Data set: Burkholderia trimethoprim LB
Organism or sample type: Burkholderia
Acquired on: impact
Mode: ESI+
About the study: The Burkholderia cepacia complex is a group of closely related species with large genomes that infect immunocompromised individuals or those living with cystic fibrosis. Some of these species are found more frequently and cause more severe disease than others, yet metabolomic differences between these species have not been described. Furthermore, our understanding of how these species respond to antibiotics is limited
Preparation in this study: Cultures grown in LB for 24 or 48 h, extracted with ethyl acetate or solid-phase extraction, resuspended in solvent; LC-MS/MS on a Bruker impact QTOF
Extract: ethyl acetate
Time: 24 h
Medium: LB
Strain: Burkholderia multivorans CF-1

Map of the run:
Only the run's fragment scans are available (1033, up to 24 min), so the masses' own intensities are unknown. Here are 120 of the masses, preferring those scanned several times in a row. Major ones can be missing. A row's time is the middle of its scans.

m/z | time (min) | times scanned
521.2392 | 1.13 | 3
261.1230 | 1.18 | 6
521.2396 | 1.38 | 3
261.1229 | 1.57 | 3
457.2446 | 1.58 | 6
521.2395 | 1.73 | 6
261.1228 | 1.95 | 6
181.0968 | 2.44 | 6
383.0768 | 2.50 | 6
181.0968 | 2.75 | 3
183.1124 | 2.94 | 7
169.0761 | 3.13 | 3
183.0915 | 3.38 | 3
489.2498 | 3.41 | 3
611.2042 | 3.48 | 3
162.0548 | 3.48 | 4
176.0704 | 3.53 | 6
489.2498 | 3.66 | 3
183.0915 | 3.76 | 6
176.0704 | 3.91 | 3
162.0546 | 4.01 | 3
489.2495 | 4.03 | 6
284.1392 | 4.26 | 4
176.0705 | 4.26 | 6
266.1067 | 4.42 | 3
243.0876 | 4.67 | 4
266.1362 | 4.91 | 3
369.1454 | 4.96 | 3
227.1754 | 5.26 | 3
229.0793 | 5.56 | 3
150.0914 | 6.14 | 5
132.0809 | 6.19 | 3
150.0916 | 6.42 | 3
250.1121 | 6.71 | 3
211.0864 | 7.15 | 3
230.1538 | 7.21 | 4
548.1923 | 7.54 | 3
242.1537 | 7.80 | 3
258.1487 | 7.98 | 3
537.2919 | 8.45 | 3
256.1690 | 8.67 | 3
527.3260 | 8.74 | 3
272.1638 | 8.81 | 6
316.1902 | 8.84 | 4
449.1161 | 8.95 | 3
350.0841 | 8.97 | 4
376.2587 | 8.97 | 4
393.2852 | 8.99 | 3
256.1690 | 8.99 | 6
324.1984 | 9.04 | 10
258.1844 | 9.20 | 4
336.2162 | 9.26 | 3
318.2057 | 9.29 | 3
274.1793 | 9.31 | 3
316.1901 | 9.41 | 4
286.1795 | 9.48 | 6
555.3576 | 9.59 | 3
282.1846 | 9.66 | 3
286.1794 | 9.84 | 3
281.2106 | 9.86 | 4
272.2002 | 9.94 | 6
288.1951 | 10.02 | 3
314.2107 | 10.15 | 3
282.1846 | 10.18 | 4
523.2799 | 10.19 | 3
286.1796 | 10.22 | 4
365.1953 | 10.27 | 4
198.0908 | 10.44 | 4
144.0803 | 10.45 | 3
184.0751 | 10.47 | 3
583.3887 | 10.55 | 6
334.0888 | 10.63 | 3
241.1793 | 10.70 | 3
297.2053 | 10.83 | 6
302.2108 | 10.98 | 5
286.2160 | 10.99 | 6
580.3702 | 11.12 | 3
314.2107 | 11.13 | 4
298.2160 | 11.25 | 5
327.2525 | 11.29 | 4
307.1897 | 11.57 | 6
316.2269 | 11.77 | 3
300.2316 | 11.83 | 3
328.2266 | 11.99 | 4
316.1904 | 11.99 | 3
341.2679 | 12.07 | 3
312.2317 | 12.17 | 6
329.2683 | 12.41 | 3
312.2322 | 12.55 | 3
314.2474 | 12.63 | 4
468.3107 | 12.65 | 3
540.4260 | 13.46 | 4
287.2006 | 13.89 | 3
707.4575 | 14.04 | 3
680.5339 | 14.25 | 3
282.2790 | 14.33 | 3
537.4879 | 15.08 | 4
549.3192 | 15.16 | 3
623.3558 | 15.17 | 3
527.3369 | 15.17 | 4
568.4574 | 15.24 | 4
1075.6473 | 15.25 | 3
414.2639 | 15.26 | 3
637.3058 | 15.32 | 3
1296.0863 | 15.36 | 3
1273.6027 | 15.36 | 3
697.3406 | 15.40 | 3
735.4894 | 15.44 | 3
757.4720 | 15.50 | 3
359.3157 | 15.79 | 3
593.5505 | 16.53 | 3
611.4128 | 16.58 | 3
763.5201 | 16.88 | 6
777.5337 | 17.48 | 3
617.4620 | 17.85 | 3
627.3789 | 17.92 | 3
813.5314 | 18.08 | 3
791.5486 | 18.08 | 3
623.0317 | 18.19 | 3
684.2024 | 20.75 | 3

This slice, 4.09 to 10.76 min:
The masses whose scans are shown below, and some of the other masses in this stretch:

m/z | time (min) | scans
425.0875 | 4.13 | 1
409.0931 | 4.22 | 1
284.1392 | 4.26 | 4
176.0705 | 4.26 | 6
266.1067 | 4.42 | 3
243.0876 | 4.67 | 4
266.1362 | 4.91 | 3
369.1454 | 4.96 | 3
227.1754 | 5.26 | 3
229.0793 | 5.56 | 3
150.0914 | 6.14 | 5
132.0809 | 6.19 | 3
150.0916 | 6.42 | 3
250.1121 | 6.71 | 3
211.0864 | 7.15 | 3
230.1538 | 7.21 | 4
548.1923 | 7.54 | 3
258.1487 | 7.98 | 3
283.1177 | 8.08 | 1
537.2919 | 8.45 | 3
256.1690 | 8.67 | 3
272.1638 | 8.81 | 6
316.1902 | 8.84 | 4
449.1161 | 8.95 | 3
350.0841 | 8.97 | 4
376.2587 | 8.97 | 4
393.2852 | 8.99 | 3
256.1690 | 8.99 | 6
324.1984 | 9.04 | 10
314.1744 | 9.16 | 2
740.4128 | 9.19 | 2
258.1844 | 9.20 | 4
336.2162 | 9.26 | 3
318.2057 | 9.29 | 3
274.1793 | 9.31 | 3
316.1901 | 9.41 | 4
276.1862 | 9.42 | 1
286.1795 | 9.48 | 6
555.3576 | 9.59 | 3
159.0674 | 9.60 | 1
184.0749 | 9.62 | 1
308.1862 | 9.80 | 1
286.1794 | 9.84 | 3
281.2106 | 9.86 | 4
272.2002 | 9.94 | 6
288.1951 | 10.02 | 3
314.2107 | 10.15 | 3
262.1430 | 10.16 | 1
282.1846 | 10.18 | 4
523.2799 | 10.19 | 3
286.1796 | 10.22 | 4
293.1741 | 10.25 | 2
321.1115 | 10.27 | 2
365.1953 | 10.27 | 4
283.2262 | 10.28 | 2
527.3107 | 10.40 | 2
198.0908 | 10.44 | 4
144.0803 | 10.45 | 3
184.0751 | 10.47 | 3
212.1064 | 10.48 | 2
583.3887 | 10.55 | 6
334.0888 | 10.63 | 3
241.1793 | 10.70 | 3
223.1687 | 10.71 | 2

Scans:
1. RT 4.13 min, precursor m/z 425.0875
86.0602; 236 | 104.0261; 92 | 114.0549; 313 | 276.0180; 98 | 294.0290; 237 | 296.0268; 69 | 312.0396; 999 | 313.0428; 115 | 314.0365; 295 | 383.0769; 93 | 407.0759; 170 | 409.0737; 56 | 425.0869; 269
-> Tentatively CC(=O)NC(C)C(=O)NC1C2C(=C(O)CC(O)C2O)C(=O)OC1(C)C(Cl)Cl (C16H22Cl2N2O7, [M+H]+). Confidence 0.57.
Possible structures for C16H22Cl2N2O7 [M+H]+ (probability):
0.57 CC(=O)NC(C)C(=O)NC1C2C(=C(O)CC(O)C2O)C(=O)OC1(C)C(Cl)Cl
0.43 something else
Annotated peaks:
425.0869 C16H23Cl2N2O7+ precursor
407.0759 C16H21Cl2N2O6+ loss of H2O
383.0769 C14H21Cl2N2O6+ loss of C2H2O
312.0396 C11H16Cl2NO5+
294.0290 C11H14Cl2NO4+
276.0180 C11H12Cl2NO3+
114.0549 C5H8NO2+
104.0261 C4H7ClN+
86.0602 C4H8NO+

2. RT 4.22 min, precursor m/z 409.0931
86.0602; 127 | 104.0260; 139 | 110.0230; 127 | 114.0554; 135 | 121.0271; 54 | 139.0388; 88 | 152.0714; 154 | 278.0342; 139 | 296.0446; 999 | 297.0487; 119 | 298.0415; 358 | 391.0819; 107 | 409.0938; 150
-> Ion C16H23Cl2N2O6+, likely [M+H]+ of C16H22Cl2N2O6; structure open. Confidence 0.90.
Possible structures for C16H22Cl2N2O6 [M+H]+ (probability):
0.18 CC(=O)NC(C)C(=O)NC1C2CC(O)CC(O)=C2C(=O)OC1(C)C(Cl)Cl (in silico)
0.82 something else
Annotated peaks:
409.0938 C16H23Cl2N2O6+ precursor
391.0819 C16H21Cl2N2O5+ loss of H2O
296.0446 C11H16Cl2NO4+
278.0342 C11H14Cl2NO3+
139.0388 C7H7O3+
114.0554 C5H8NO2+
110.0230 C5H4NO2+
104.0260 C4H7ClN+
86.0602 C4H8NO+

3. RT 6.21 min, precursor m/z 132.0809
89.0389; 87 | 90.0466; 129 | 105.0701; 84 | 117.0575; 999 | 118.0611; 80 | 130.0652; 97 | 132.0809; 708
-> The ion is C9H10N+. A better scan would help confirm this. Confidence 0.98.
Annotated peaks:
132.0809 C9H10N+ precursor
117.0575 C8H7N+•
105.0701 C8H9+ loss of HCN
90.0466 C7H6+•
89.0389 C7H5+ loss of C2H5N

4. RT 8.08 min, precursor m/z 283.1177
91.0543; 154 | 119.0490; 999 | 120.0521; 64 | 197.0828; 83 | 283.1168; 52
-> Ranked ion formulas (unconfirmed): C14H19O6+ 0.67. If right, neutral C14H18O6, [M+H]+. If C14H19O6+: fragment formulas: 119.0490 C8H7O+, 91.0543 C7H7+.

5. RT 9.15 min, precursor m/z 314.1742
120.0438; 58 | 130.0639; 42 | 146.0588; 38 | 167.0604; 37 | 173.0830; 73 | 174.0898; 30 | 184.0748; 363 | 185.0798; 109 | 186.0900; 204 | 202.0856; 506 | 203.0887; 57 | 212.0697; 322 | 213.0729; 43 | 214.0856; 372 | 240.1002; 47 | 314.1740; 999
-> Ranked ion formulas (unconfirmed): C19H24NO3+ 0.90. If C19H24NO3+: peaks explained: 214.0856 C13H12NO2+, 212.0697 C13H10NO2+, 202.0856 C12H12NO2+, 184.0748 C12H10NO+, 120.0438 C7H6NO+.

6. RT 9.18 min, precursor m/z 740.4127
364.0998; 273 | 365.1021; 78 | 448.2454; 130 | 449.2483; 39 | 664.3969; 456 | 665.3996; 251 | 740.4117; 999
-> Ranked ion formulas (unconfirmed): C43H59NNaO8+ 0.14.

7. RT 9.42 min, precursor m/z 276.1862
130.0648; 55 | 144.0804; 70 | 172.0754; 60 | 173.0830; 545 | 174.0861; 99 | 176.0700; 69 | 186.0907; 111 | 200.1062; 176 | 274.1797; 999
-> Unassigned.

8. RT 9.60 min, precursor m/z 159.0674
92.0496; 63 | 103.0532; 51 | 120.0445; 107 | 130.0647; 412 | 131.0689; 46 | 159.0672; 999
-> By mass alone: 130.0647 C9H8N+, 92.0496 C6H6N+. Possible markers: 130.0647 (indole methylene).

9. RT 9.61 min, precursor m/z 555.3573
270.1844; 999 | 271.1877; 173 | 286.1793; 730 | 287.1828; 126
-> Ranked ion formulas (unconfirmed): C28H51N4O5S+ 0.21.

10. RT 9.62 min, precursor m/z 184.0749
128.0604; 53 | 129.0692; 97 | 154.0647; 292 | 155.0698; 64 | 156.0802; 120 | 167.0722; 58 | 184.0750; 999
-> The ion is C12H10NO+. Possibly formed in the source. Confidence 1.00.
Annotated peaks:
184.0750 C12H10NO+ precursor
167.0722 C12H9N+•
156.0802 C11H10N+ loss of CO
154.0647 C11H8N+ loss of CH2O
129.0692 C10H9+ loss of C2HNO

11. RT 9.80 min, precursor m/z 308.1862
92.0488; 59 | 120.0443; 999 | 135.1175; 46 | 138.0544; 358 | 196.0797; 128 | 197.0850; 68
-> Ion C17H26NO4+, likely [M+H]+ of C17H25NO4; structure open. Confidence 0.96.
Possible structures for C17H25NO4 [M+H]+ (probability):
0.15 O=C(CCCCCCCCCO)Nc1ccccc1C(=O)O (in silico)
0.85 something else
Annotated peaks:
138.0544 C7H8NO2+
135.1175 C10H15+
120.0443 C7H6NO+
92.0488 C6H6N+

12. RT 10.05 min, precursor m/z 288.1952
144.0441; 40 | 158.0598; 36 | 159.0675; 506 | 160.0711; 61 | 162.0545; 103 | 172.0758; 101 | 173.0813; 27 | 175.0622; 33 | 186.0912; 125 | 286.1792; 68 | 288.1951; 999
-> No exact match. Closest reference: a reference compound, CCCCCCCCCc1c(C)c(O)c2ccccc2[n+]1[O-] ([M+H]+ 302.2115), shifted by -14.0157 (-CH2). (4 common, 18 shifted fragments) Likely C18H25NO2, observed as [M+H]+. Probably one CH2 fewer (demethylated form or lower homolog); the site is not known.
Annotated peaks:
288.1951 C18H26NO2+ precursor
186.0912 C12H12NO+
172.0758 C11H10NO+
162.0545 C9H8NO2+
159.0675 C10H9NO+•
158.0598 C10H8NO+
144.0441 C9H6NO+

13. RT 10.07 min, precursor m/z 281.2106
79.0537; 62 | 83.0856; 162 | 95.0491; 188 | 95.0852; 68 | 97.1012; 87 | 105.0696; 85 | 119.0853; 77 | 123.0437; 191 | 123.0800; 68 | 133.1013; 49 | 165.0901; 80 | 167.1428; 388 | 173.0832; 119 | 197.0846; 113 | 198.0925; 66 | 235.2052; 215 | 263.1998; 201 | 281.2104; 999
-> The ion is C17H29O3+. Confidence 0.97.
Annotated peaks:
281.2104 C17H29O3+ precursor
263.1998 C17H27O2+ loss of H2O
235.2052 C16H27O+ loss of CH2O2
167.1428 C11H19O+
165.0901 C10H13O2+
133.1013 C10H13+
123.0800 C8H11O+
123.0437 C7H7O2+
119.0853 C9H11+
105.0696 C8H9+
97.1012 C7H13+
95.0852 C7H11+
95.0491 C6H7O+
83.0856 C6H11+
79.0537 C6H7+

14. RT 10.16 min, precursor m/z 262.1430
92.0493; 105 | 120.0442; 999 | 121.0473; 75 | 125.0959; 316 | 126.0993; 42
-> The ion is C15H20NO3+. Confidence 1.00. Class: Benzene and substituted derivatives.
Annotated peaks:
125.0959 C8H13O+
120.0442 C7H6NO+
92.0493 C6H6N+

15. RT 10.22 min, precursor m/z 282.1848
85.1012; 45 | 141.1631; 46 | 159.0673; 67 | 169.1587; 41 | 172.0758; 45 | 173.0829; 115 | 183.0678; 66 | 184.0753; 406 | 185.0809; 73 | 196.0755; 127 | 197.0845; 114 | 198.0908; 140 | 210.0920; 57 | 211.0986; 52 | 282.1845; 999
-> Level 4: C19H24NO+.
Annotated peaks:
282.1845 C19H24NO+ precursor
211.0986 C14H13NO+•
210.0920 C14H12NO+ loss of C5H12
198.0908 C13H12NO+ loss of C6H12
196.0755 C13H10NO+ loss of C6H14
184.0753 C12H10NO+ loss of C7H14
183.0678 C12H9NO+•
173.0829 C11H11NO+•
172.0758 C11H10NO+
159.0673 C10H9NO+•
85.1012 C6H13+

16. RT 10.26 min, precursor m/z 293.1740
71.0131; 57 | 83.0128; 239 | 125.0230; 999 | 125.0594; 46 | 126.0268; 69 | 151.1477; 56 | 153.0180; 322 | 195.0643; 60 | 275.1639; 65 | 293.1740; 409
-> The ion is C17H25O4+. Confidence 0.99.
Annotated peaks:
293.1740 C17H25O4+ precursor
275.1639 C17H23O3+ loss of H2O
195.0643 C10H11O4+ loss of C7H14
153.0180 C7H5O4+
151.1477 C11H19+
125.0594 C7H9O2+
125.0230 C6H5O3+
83.0128 C4H3O2+
71.0131 C3H3O2+

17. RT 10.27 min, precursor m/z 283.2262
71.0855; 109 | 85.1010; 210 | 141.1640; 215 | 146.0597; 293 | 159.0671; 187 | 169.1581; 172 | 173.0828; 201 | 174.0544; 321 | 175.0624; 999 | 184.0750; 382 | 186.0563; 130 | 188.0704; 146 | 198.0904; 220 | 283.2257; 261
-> By mass alone: 141.1640 C10H21+, 85.1010 C6H13+, 71.0855 C5H11+.

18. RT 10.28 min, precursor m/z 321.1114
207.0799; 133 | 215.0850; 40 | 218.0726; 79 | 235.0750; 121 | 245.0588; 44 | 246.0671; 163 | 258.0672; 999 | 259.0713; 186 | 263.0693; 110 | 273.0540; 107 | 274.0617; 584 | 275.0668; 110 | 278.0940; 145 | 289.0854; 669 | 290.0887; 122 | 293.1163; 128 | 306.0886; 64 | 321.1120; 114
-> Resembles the [M+H]+ spectrum of Terphenyllin (COc1cc(-c2ccc(O)cc2)c(OC)c(O)c1-c1ccc(O)cc1, m/z 339.1227); the precursor differs by -H2O. 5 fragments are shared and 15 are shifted. That gives C20H17O4+. The link is tentative.
Annotated peaks:
321.1120 C20H17O4+ precursor
289.0854 C19H13O3+ loss of CH4O
274.0617 C18H10O3+•
263.0693 C17H11O3+ loss of C3H6O
258.0672 C18H10O2+•
246.0671 C17H10O2+•
245.0588 C17H9O2+ loss of C3H8O2
207.0799 C15H11O+

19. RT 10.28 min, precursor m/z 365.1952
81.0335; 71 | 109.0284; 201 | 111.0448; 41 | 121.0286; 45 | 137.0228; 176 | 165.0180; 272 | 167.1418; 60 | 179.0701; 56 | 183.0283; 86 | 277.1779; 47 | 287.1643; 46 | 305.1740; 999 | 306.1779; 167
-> Ion C20H29O6+, likely [M+H]+ of C20H28O6; structure open. Confidence 0.90.
Annotated peaks:
305.1740 C18H25O4+ loss of C2H4O2
287.1643 C18H23O3+ loss of C2H6O3
183.0283 C8H7O5+
179.0701 C10H11O3+
167.1418 C11H19O+
165.0180 C8H5O4+
137.0228 C7H5O3+
121.0286 C7H5O2+
111.0448 C6H7O2+
109.0284 C6H5O2+
81.0335 C5H5O+

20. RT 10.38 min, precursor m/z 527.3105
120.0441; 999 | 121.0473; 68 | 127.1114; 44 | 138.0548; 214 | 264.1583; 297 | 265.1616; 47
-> Tentative composition C30H43N2O6+. Confidence 0.81.
Possible structures for C15H21NO3 [2M+H]+ (probability):
0.26 N-octanoylanthranilic acid, CCCCCCCC(=O)Nc1ccccc1C(=O)O
0.05 octanoyl 2-aminobenzoate, CCCCCCCC(=O)OC(=O)c1ccccc1N
0.69 something else
Annotated peaks:
264.1583 C15H22NO3+
138.0548 C7H8NO2+
127.1114 C8H15O+
120.0441 C7H6NO+

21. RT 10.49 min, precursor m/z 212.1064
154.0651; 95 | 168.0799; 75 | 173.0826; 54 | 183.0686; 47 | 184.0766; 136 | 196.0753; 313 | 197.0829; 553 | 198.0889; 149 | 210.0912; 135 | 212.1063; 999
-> Ion C14H14NO+, likely [M+H]+ of C14H13NO; structure open. Confidence 0.72.
Annotated peaks:
212.1063 C14H14NO+ precursor
197.0829 C13H11NO+•
196.0753 C13H10NO+ loss of CH4
168.0799 C12H10N+ loss of C2H4O
154.0651 C11H8N+ loss of C3H6O

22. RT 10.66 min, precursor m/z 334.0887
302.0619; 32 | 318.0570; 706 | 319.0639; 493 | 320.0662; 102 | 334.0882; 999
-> Ion C20H16NO2S+, likely [M+H]+ of C20H15NO2S; structure open. Confidence 0.97.
Annotated peaks:
334.0882 C20H16NO2S+ precursor
318.0570 C19H12NO2S+ loss of CH4
302.0619 C19H12NOS+ loss of CH4O

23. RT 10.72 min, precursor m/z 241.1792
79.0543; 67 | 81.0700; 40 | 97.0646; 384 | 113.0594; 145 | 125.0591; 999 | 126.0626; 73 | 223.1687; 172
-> The ion is C14H25O3+. Confidence 1.00.
Annotated peaks:
223.1687 C14H23O2+ loss of H2O
125.0591 C7H9O2+
113.0594 C6H9O2+
97.0646 C6H9O+
81.0700 C6H9+
79.0543 C6H7+

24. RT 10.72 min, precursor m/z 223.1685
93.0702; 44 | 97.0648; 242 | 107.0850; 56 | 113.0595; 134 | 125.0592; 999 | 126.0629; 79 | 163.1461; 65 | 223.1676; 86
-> The ion is C14H23O2+. Confidence 1.00.
Annotated peaks:
223.1676 C14H23O2+ precursor
125.0592 C7H9O2+ loss of C7H14
113.0595 C6H9O2+
107.0850 C8H11+
97.0648 C6H9O+
93.0702 C7H9+

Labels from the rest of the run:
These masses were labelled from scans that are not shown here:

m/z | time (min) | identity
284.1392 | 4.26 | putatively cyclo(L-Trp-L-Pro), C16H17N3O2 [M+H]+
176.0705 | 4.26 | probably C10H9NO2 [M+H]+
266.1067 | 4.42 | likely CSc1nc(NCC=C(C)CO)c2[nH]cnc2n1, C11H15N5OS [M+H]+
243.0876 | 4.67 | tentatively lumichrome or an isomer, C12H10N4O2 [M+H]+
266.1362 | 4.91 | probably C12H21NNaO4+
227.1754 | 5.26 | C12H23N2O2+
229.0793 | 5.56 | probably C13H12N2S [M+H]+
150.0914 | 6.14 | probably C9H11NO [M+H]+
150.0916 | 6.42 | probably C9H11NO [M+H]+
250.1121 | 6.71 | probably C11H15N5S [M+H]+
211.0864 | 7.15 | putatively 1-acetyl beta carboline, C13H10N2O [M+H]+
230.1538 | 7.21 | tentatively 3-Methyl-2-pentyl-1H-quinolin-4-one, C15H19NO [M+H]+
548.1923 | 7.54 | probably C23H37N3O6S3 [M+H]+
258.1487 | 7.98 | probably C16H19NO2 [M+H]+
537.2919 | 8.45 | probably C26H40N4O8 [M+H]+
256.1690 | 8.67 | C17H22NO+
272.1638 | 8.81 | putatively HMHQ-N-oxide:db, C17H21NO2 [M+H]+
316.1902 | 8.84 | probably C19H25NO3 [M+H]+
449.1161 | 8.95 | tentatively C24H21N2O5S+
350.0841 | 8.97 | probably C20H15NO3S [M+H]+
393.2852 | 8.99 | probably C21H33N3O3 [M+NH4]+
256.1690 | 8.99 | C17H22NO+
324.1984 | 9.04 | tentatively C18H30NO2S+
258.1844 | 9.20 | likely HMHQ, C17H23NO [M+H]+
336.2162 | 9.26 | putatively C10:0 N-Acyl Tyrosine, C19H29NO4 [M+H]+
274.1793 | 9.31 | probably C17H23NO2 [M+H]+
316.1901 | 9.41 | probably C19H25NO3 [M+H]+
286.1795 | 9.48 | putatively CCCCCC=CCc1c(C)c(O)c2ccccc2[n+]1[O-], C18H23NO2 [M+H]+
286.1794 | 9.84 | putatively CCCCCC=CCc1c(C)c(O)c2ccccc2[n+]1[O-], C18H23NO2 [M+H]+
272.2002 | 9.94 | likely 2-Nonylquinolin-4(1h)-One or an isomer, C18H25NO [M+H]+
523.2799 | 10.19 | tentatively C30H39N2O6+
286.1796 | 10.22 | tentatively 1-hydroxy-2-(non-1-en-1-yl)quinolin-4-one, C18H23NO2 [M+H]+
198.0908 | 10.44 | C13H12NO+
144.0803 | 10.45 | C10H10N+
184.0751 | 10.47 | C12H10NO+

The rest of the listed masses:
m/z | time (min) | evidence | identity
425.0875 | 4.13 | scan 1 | tentatively CC(=O)NC(C)C(=O)NC1C2C(=C(O)CC(O)C2O)C(=O)OC1(C)C(Cl)Cl, C16H22Cl2N2O7 [M+H]+
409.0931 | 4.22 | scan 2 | probably C16H22Cl2N2O6 [M+H]+
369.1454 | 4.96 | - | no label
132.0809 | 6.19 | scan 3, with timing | probably [M+H-H2O]+ of the molecule that gives 150.0914 (C9H11NO)
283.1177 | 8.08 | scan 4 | no label
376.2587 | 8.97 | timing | probably [M+H]+ of the molecule that gives 393.2852 (C21H33N3O3)
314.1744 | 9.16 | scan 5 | no label
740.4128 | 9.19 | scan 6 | no label
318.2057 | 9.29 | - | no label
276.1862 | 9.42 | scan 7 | no label
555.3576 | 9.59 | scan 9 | no label
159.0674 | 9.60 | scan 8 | no label
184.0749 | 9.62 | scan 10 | C12H10NO+
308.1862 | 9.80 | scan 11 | probably C17H25NO4 [M+H]+
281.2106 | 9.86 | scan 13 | C17H29O3+
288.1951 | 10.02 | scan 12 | probably C18H25NO2 [M+H]+
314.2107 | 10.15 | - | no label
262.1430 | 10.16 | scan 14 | C15H20NO3+
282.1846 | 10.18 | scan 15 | C19H24NO+
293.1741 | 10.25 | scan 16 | C17H25O4+
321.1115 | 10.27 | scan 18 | C20H17O4+
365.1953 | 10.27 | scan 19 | probably C20H28O6 [M+H]+
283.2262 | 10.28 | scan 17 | no label
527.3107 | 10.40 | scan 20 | tentatively C30H43N2O6+
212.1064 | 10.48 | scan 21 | probably C14H13NO [M+H]+
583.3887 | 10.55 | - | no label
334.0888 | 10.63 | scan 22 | probably C20H15NO2S [M+H]+
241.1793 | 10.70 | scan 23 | C14H25O3+
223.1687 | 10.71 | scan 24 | C14H23O2+

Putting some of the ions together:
- At 6.14 min, 2 masses probably come from one molecule, C9H11NO: 150.0914 [M+H]+ and 132.0809 [M+H-H2O]+.
- At 8.99 min, 2 masses probably come from one molecule, C21H33N3O3: 393.2852 [M+NH4]+ and 376.2587 [M+H]+.